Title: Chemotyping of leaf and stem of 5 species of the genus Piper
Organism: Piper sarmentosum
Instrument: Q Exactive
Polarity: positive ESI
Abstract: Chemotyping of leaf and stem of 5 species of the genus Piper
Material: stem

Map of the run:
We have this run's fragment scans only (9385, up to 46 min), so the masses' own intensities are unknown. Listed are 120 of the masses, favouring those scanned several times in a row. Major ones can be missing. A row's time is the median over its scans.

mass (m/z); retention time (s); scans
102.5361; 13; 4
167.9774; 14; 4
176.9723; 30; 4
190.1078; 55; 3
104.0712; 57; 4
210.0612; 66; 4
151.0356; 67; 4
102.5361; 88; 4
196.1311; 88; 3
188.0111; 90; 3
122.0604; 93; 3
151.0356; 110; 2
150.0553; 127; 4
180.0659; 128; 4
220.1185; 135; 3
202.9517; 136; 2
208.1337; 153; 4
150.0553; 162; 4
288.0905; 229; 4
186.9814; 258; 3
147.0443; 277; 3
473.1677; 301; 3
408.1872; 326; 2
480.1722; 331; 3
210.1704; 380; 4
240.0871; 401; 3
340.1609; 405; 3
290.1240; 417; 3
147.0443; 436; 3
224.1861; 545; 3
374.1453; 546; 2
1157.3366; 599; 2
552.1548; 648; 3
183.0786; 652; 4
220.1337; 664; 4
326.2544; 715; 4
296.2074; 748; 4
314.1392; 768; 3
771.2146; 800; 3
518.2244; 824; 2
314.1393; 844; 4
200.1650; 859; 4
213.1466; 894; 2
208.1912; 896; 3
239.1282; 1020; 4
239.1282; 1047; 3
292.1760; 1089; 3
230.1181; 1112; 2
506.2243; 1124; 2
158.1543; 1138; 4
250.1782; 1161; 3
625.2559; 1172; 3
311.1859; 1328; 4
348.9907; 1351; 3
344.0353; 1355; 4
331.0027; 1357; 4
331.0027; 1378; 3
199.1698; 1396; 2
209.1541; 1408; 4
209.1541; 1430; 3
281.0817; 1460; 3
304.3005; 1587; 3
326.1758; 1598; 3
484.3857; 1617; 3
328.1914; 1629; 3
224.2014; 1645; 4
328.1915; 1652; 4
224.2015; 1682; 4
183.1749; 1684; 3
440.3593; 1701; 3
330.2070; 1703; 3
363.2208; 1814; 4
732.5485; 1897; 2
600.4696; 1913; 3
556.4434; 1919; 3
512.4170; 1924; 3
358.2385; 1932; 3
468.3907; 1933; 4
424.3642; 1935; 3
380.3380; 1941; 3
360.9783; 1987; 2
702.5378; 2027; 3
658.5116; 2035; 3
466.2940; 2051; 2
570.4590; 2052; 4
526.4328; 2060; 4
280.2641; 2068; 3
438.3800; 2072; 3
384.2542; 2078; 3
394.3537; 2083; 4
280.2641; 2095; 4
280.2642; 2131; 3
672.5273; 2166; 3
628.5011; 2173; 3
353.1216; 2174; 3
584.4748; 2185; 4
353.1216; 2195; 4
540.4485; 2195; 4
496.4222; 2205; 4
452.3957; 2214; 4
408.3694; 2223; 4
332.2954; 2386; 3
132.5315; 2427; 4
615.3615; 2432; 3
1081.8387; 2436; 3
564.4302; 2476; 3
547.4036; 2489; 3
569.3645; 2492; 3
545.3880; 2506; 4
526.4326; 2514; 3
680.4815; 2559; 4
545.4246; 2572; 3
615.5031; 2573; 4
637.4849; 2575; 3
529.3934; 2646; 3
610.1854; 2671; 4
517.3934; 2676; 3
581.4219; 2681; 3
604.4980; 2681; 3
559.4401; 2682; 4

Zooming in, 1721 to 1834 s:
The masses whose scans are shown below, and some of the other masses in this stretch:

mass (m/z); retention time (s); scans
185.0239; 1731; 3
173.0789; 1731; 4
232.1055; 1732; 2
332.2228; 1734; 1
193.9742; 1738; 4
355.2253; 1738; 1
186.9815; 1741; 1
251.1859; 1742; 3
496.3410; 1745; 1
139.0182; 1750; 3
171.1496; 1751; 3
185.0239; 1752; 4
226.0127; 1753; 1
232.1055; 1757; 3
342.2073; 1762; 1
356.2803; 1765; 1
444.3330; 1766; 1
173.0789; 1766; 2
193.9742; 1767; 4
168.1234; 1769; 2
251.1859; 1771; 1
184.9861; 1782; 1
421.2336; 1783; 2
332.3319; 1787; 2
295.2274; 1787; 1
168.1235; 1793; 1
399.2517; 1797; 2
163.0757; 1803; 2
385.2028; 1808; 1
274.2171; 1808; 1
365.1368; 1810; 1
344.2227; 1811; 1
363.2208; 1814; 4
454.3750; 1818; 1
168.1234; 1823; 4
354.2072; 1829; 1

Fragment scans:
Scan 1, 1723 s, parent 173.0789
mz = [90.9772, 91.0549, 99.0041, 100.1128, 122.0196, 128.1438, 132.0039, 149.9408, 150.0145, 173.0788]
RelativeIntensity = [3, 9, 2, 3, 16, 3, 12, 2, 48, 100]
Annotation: Ion formula C6H14NaO4+; adduct and structure open. Another ion of the same compound would help confirm this.

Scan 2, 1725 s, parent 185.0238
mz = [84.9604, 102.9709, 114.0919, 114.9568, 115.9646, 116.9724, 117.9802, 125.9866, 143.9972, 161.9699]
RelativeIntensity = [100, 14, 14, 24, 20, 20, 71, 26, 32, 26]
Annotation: Likely inorganic or metal-containing ion.

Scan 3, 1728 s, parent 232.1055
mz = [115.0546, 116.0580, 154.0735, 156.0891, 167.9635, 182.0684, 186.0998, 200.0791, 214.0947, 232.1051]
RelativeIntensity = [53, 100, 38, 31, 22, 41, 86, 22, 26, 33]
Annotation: Neutral losses: H2O to 214.0947, CH4O to 200.0791, CH2O2 to 186.0998. Ion formula C14H15O3+; adduct and structure open. The selected precursor is its M+1 isotope peak.

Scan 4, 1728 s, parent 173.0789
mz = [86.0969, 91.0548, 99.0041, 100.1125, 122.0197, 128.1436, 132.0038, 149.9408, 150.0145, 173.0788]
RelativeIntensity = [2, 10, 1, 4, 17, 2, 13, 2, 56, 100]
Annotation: Ion formula C6H14NaO4+; adduct and structure open. Another ion of the same compound would help confirm this.

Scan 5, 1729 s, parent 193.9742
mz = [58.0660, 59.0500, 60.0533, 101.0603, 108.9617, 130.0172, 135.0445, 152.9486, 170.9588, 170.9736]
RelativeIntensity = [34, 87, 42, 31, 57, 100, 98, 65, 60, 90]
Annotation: Formula: undetermined. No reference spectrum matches.

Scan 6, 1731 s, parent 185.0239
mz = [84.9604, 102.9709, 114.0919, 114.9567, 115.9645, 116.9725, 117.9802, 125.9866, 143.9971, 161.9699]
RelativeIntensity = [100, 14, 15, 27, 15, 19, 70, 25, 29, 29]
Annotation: Likely inorganic or metal-containing ion.

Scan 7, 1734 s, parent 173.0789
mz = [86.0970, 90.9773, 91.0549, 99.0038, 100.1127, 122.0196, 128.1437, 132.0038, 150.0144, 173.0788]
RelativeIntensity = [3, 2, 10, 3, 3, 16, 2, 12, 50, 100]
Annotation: Ion formula C6H14NaO4+; adduct and structure open. Another ion of the same compound would help confirm this.

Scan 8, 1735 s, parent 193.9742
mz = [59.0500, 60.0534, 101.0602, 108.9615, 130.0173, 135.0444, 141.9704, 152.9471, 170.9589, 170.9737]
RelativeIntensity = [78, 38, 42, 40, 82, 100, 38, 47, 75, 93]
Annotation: Formula: undetermined. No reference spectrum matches.

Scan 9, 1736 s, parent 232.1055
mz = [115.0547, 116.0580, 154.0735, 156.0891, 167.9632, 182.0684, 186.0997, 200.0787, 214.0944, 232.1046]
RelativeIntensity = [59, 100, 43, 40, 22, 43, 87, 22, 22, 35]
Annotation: Neutral losses: H2O to 214.0944, CH4O to 200.0787, CH2O2 to 186.0997. Ion formula C14H15O3+; adduct and structure open. The selected precursor is its M+1 isotope peak.

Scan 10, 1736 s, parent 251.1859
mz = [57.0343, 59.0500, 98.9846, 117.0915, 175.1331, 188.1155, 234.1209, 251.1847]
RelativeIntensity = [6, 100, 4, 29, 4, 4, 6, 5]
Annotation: Tentatively Tetrapropylene glycol, CC(O)COC(C)COC(C)COC(C)CO or a related isomer (C12H26O5, [M+H]+). Class: Organooxygen compounds.
Possible structures for C12H26O5 [M+H]+ (probability):
Tetrapropylene glycol, CC(O)COC(C)COC(C)COC(C)CO 47%
CC(O)COCC(C)OC(C)COCC(C)O 7%
1-[2-[2-(2-hydroxypropoxy)propoxy]propoxy]propan-2-ol, CC(O)COCC(C)OCC(C)OCC(C)O 6%
3-[3-[3-(3-hydroxypropoxy)propoxy]propoxy]propan-1-ol, OCCCOCCCOCCCOCCCO 4%
not listed 36%

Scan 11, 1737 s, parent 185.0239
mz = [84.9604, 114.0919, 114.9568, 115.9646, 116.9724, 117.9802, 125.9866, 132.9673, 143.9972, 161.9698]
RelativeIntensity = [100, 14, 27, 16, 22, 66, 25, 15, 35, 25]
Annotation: Likely inorganic or metal-containing ion.

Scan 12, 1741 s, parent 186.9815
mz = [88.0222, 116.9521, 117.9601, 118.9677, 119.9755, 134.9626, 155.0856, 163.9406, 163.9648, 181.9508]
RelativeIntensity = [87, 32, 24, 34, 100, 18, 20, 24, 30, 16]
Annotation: Likely inorganic or metal-containing ion.

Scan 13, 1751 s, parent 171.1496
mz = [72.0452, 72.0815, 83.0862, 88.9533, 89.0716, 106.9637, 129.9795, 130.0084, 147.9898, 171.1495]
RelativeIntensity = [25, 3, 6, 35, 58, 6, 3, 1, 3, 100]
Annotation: Peaks explained: 89.0716 C3H9N2O+, 83.0862 C6H11+, 72.0452 C3H6NO+. Tentatively 3-Cyclohexyl-1,1-dimethylurea, CN(C)C(=O)NC1CCCCC1 (C9H18N2O, [M+H]+).
Possible structures for C9H18N2O [M+H]+ (probability):
3-Cyclohexyl-1,1-dimethylurea, CN(C)C(=O)NC1CCCCC1 52%
not listed 48%

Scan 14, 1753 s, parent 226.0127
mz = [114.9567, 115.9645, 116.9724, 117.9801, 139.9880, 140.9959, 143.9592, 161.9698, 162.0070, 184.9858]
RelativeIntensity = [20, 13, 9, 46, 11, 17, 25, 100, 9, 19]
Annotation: Likely inorganic or metal-containing ion.

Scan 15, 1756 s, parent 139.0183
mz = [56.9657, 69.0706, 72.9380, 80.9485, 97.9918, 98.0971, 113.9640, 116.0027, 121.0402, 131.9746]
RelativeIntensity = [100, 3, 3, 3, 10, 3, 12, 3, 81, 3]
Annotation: Reads as calcium adduct ion (CaC4H7N2O+).

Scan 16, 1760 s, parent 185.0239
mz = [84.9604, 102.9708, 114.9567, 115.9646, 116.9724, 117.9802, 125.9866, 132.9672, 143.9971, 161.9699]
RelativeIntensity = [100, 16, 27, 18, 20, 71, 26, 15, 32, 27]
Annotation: Likely inorganic or metal-containing ion.

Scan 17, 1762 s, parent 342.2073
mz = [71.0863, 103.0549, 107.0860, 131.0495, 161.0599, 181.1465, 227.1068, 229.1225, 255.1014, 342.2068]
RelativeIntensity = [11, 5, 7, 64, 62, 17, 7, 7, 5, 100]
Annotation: Ion formula C21H28NO3+; adduct and structure open. Class: Benzodioxoles.

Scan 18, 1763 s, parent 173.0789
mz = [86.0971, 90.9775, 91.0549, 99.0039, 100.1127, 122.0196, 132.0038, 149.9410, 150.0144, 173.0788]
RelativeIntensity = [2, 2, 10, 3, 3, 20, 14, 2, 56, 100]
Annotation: Ion formula C6H14NaO4+; adduct and structure open. Another ion of the same compound would help confirm this. Much of the strong signal is not assigned to this ion.

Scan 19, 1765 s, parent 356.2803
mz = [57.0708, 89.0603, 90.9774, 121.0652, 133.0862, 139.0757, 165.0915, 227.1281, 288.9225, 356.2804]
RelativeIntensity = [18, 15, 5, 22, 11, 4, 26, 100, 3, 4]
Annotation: Ion formula C20H38NO4+; adduct and structure open.

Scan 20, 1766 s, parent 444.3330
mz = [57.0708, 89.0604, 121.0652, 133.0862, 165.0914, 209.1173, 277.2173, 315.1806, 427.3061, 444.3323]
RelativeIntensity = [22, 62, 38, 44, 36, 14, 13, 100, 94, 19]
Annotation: Neutral losses: NH3 to 427.3061. Likely CC(C)(C)CC(C)(C)c1ccc(OCCOCCOCCOCCOCCO)cc1 (C24H42O6, [M+NH4]+).
Possible structures for C24H42O6 [M+NH4]+ (probability):
CC(C)(C)CC(C)(C)c1ccc(OCCOCCOCCOCCOCCO)cc1 77%
not listed 23%

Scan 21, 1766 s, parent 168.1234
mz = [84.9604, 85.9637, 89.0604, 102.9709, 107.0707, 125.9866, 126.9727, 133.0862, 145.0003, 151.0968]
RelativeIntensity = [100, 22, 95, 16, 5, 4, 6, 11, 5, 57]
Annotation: Neutral losses: NH3 to 151.0968, H2O + NH3 to 133.0862. Ion C6H18NO4+, likely [M+NH4]+ of C6H14O4; structure open. Class: Organooxygen compounds.
Possible structures for C6H14O4 [M+NH4]+ (probability):
Triethylene glycol, OCCOCCOCCO 53%
not listed 47%

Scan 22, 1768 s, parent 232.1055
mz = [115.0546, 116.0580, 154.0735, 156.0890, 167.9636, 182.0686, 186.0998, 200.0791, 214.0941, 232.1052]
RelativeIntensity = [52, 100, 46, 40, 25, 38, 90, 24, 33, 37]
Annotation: Neutral losses: H2O to 214.0941, CH4O to 200.0791, CH2O2 to 186.0998. Ion formula C14H15O3+; adduct and structure open. The selected precursor is its M+1 isotope peak.

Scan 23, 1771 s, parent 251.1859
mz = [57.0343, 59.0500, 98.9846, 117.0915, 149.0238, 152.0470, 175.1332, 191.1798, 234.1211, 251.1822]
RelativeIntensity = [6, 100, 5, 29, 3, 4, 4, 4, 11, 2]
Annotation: Fragment formulas: 117.0915 C6H13O2+, 59.0500 C3H7O+, 57.0343 C3H5O+. Tentatively Tetrapropylene glycol, CC(O)COC(C)COC(C)COC(C)CO or a related isomer (C12H26O5, [M+H]+).
Possible structures for C12H26O5 [M+H]+ (probability):
Tetrapropylene glycol, CC(O)COC(C)COC(C)COC(C)CO 47%
CC(O)COCC(C)OC(C)COCC(C)O 7%
1-[2-[2-(2-hydroxypropoxy)propoxy]propoxy]propan-2-ol, CC(O)COCC(C)OCC(C)OCC(C)O 6%
3-[3-[3-(3-hydroxypropoxy)propoxy]propoxy]propan-1-ol, OCCCOCCCOCCCOCCCO 4%
not listed 36%

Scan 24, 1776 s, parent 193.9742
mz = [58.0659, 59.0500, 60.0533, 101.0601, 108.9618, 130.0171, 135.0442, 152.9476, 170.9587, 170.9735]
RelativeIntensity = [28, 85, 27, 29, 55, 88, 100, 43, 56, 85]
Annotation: Formula: undetermined. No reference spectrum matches.

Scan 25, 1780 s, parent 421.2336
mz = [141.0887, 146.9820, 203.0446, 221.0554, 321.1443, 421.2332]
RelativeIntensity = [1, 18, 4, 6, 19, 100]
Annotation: Peaks explained: 321.1443 C12H27NaO6P+, 221.0554 C6H15NaO5P+, 203.0446 C6H13NaO4P+, 146.9820 C2H5NaO4P+, 141.0887 C6H14NaO2+. Ion C18H39NaO7P+, likely [M+Na]+ of C18H39O7P; structure open.
Possible structures for C18H39O7P [M+Na]+ (probability):
Tri(butoxyethyl)phosphate, CCCCOCCOP(=O)(OCCOCCCC)OCCOCCCC 17%
not listed 83%

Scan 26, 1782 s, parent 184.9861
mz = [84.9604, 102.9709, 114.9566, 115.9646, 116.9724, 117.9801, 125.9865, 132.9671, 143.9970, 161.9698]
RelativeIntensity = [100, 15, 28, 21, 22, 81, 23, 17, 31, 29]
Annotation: Likely inorganic or metal-containing ion.

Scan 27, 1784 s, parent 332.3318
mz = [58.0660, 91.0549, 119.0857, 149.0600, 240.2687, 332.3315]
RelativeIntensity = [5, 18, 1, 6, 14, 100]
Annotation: Assigned product ions: 240.2687 C16H34N+, 119.0857 C9H11+, 91.0549 C7H7+, 58.0660 C3H8N+. Benzyl-dimethyl-tetradecylammonium, CCCCCCCCCCCCCC[N+](C)(C)Cc1ccccc1 or a close isomer (C23H42N, [M]+). Class: Benzene and substituted derivatives.

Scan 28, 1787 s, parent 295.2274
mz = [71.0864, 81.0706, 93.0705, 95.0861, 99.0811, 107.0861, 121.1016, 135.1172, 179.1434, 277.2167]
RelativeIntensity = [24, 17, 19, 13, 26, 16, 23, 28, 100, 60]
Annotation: Peaks explained: 277.2167 C18H29O2+, 179.1434 C12H19O+. Ion C18H31O3+, likely [M+H]+ of C18H30O3; structure open.

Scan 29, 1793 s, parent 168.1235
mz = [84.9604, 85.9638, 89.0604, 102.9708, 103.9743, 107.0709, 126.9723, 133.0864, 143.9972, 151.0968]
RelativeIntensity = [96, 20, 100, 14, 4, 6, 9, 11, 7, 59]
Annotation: Ion C6H18NO4+, likely [M+NH4]+ of C6H14O4; structure open. Class: Organooxygen compounds.
Possible structures for C6H14O4 [M+NH4]+ (probability):
Triethylene glycol, OCCOCCOCCO 53%
not listed 47%

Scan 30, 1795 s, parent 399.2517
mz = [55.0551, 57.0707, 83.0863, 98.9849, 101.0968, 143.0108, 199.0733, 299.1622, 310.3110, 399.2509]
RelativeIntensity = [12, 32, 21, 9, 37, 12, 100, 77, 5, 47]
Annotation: Fragment formulas: 299.1622 C12H28O6P+, 199.0733 C6H16O5P+, 143.0108 C2H8O5P+, 101.0968 C6H13O+, 83.0863 C6H11+, 57.0707 C4H9+. Tentatively Tri(butoxyethyl)phosphate, CCCCOCCOP(=O)(OCCOCCCC)OCCOCCCC (C18H39O7P, [M+H]+). Class: Organic phosphoric acids and derivatives.
Possible structures for C18H39O7P [M+H]+ (probability):
Tri(butoxyethyl)phosphate, CCCCOCCOP(=O)(OCCOCCCC)OCCOCCCC 67%
not listed 33%

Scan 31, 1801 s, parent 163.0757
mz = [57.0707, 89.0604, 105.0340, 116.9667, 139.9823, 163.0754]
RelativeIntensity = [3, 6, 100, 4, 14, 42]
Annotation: Ion formula C10H11O2+; adduct and structure open.
Possible structures for C10H10O2 [M+H]+ (probability):
Allyl benzoate, C=CCOC(=O)c1ccccc1 48%
Benzoylacetone, CC(=O)CC(=O)c1ccccc1 17%
not listed 35%

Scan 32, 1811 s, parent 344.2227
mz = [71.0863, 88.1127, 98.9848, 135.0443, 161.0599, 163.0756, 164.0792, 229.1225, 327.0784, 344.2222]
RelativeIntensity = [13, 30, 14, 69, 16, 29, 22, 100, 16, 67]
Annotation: Fragments: 229.1225 C15H17O2+, 135.0443 C8H7O2+. Ion C21H30NO3+, likely [M+H]+ of C21H29NO3; structure open. Class: Benzodioxoles.
Possible structures for C21H29NO3 [M+H]+ (probability):
CCC(C)CNC(=O)C=CCCCCC=Cc1ccc2c(c1)OCO2 44%
9-(1,3-benzodioxol-5-yl)-N-pentylnona-2,8-dienamide, CCCCCNC(=O)C=CCCCCC=Cc1ccc2c(c1)OCO2 5%
CC(C)CCNC(=O)C=CCCCCC=Cc1ccc2c(c1)OCO2 (in silico) 5%
not listed 46%

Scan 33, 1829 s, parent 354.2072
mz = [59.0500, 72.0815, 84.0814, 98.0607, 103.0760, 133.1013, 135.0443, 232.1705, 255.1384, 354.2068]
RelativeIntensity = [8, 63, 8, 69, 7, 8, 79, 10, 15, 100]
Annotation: Ion formula C22H28NO3+; adduct and structure open.

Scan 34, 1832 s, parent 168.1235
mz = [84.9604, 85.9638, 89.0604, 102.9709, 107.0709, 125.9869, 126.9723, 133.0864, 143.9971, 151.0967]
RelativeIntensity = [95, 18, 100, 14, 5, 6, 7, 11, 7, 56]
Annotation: Assigned product ions: 151.0967 C6H15O4+, 89.0604 C4H9O2+. Ion C6H18NO4+, likely [M+NH4]+ of C6H14O4; structure open.
Possible structures for C6H14O4 [M+NH4]+ (probability):
Triethylene glycol, OCCOCCOCCO 53%
not listed 47%

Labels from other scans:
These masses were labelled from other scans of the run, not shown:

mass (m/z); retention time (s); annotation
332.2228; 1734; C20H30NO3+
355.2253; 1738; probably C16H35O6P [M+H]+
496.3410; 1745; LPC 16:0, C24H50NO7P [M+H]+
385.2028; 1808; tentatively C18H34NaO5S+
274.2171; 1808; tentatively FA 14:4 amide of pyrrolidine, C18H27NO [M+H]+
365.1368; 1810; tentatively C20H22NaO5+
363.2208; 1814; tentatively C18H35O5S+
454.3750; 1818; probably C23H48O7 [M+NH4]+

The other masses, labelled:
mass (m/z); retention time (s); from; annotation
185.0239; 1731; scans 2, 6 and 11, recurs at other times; probably an inorganic or metal-containing ion (perhaps background, or a peak's tail)
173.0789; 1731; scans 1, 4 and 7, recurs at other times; probably C6H14NaO4+ (perhaps background, or a peak's tail)
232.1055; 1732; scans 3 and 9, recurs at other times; perhaps an isotope peak of C14H15O3+ (perhaps background, or a peak's tail)
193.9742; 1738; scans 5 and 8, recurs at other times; not assigned (perhaps background, or a peak's tail)
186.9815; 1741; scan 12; probably an inorganic or metal-containing ion
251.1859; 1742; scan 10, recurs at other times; tentatively Tetrapropylene glycol or an isomer, C12H26O5 [M+H]+, usually a lab contaminant (perhaps background, or a peak's tail)
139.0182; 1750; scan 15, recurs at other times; probably a calcium adduct ion (perhaps background, or a peak's tail)
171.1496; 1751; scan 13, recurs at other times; tentatively 3-Cyclohexyl-1,1-dimethylurea, C9H18N2O [M+H]+ (perhaps background, or a peak's tail)
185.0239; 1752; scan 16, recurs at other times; probably an inorganic or metal-containing ion (perhaps background, or a peak's tail)
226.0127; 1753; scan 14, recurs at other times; probably an inorganic or metal-containing ion (perhaps background, or a peak's tail)
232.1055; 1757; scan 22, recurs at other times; perhaps an isotope peak of C14H15O3+ (perhaps background, or a peak's tail)
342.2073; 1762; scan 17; C21H28NO3+
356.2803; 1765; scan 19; C20H38NO4+
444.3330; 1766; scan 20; likely CC(C)(C)CC(C)(C)c1ccc(OCCOCCOCCOCCOCCO)cc1, C24H42O6 [M+NH4]+, usually a lab contaminant
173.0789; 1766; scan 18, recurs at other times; probably C6H14NaO4+ (the spectrum may be mixed) (perhaps background, or a peak's tail)
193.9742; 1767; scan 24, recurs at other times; not assigned (perhaps background, or a peak's tail)
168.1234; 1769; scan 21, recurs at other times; probably C6H14O4 [M+NH4]+ (perhaps background, or a peak's tail)
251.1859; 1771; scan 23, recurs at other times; tentatively Tetrapropylene glycol or an isomer, C12H26O5 [M+H]+, usually a lab contaminant (perhaps background, or a peak's tail)
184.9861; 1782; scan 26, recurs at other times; probably an inorganic or metal-containing ion (perhaps background, or a peak's tail)
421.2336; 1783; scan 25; probably C18H39O7P [M+Na]+
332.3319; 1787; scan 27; Benzyl-dimethyl-tetradecylammonium or an isomer, C23H42N [M]+, usually a lab contaminant
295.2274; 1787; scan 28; probably C18H30O3 [M+H]+
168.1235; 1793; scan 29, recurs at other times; probably C6H14O4 [M+NH4]+ (perhaps background, or a peak's tail)
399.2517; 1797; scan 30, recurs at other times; tentatively Tri(butoxyethyl)phosphate, C18H39O7P [M+H]+, usually a lab contaminant (perhaps background, or a peak's tail)
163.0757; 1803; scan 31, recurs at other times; C10H11O2+ (perhaps background, or a peak's tail)
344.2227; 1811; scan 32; probably C21H29NO3 [M+H]+
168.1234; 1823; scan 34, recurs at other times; probably C6H14O4 [M+NH4]+ (perhaps background, or a peak's tail)
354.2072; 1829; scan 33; C22H28NO3+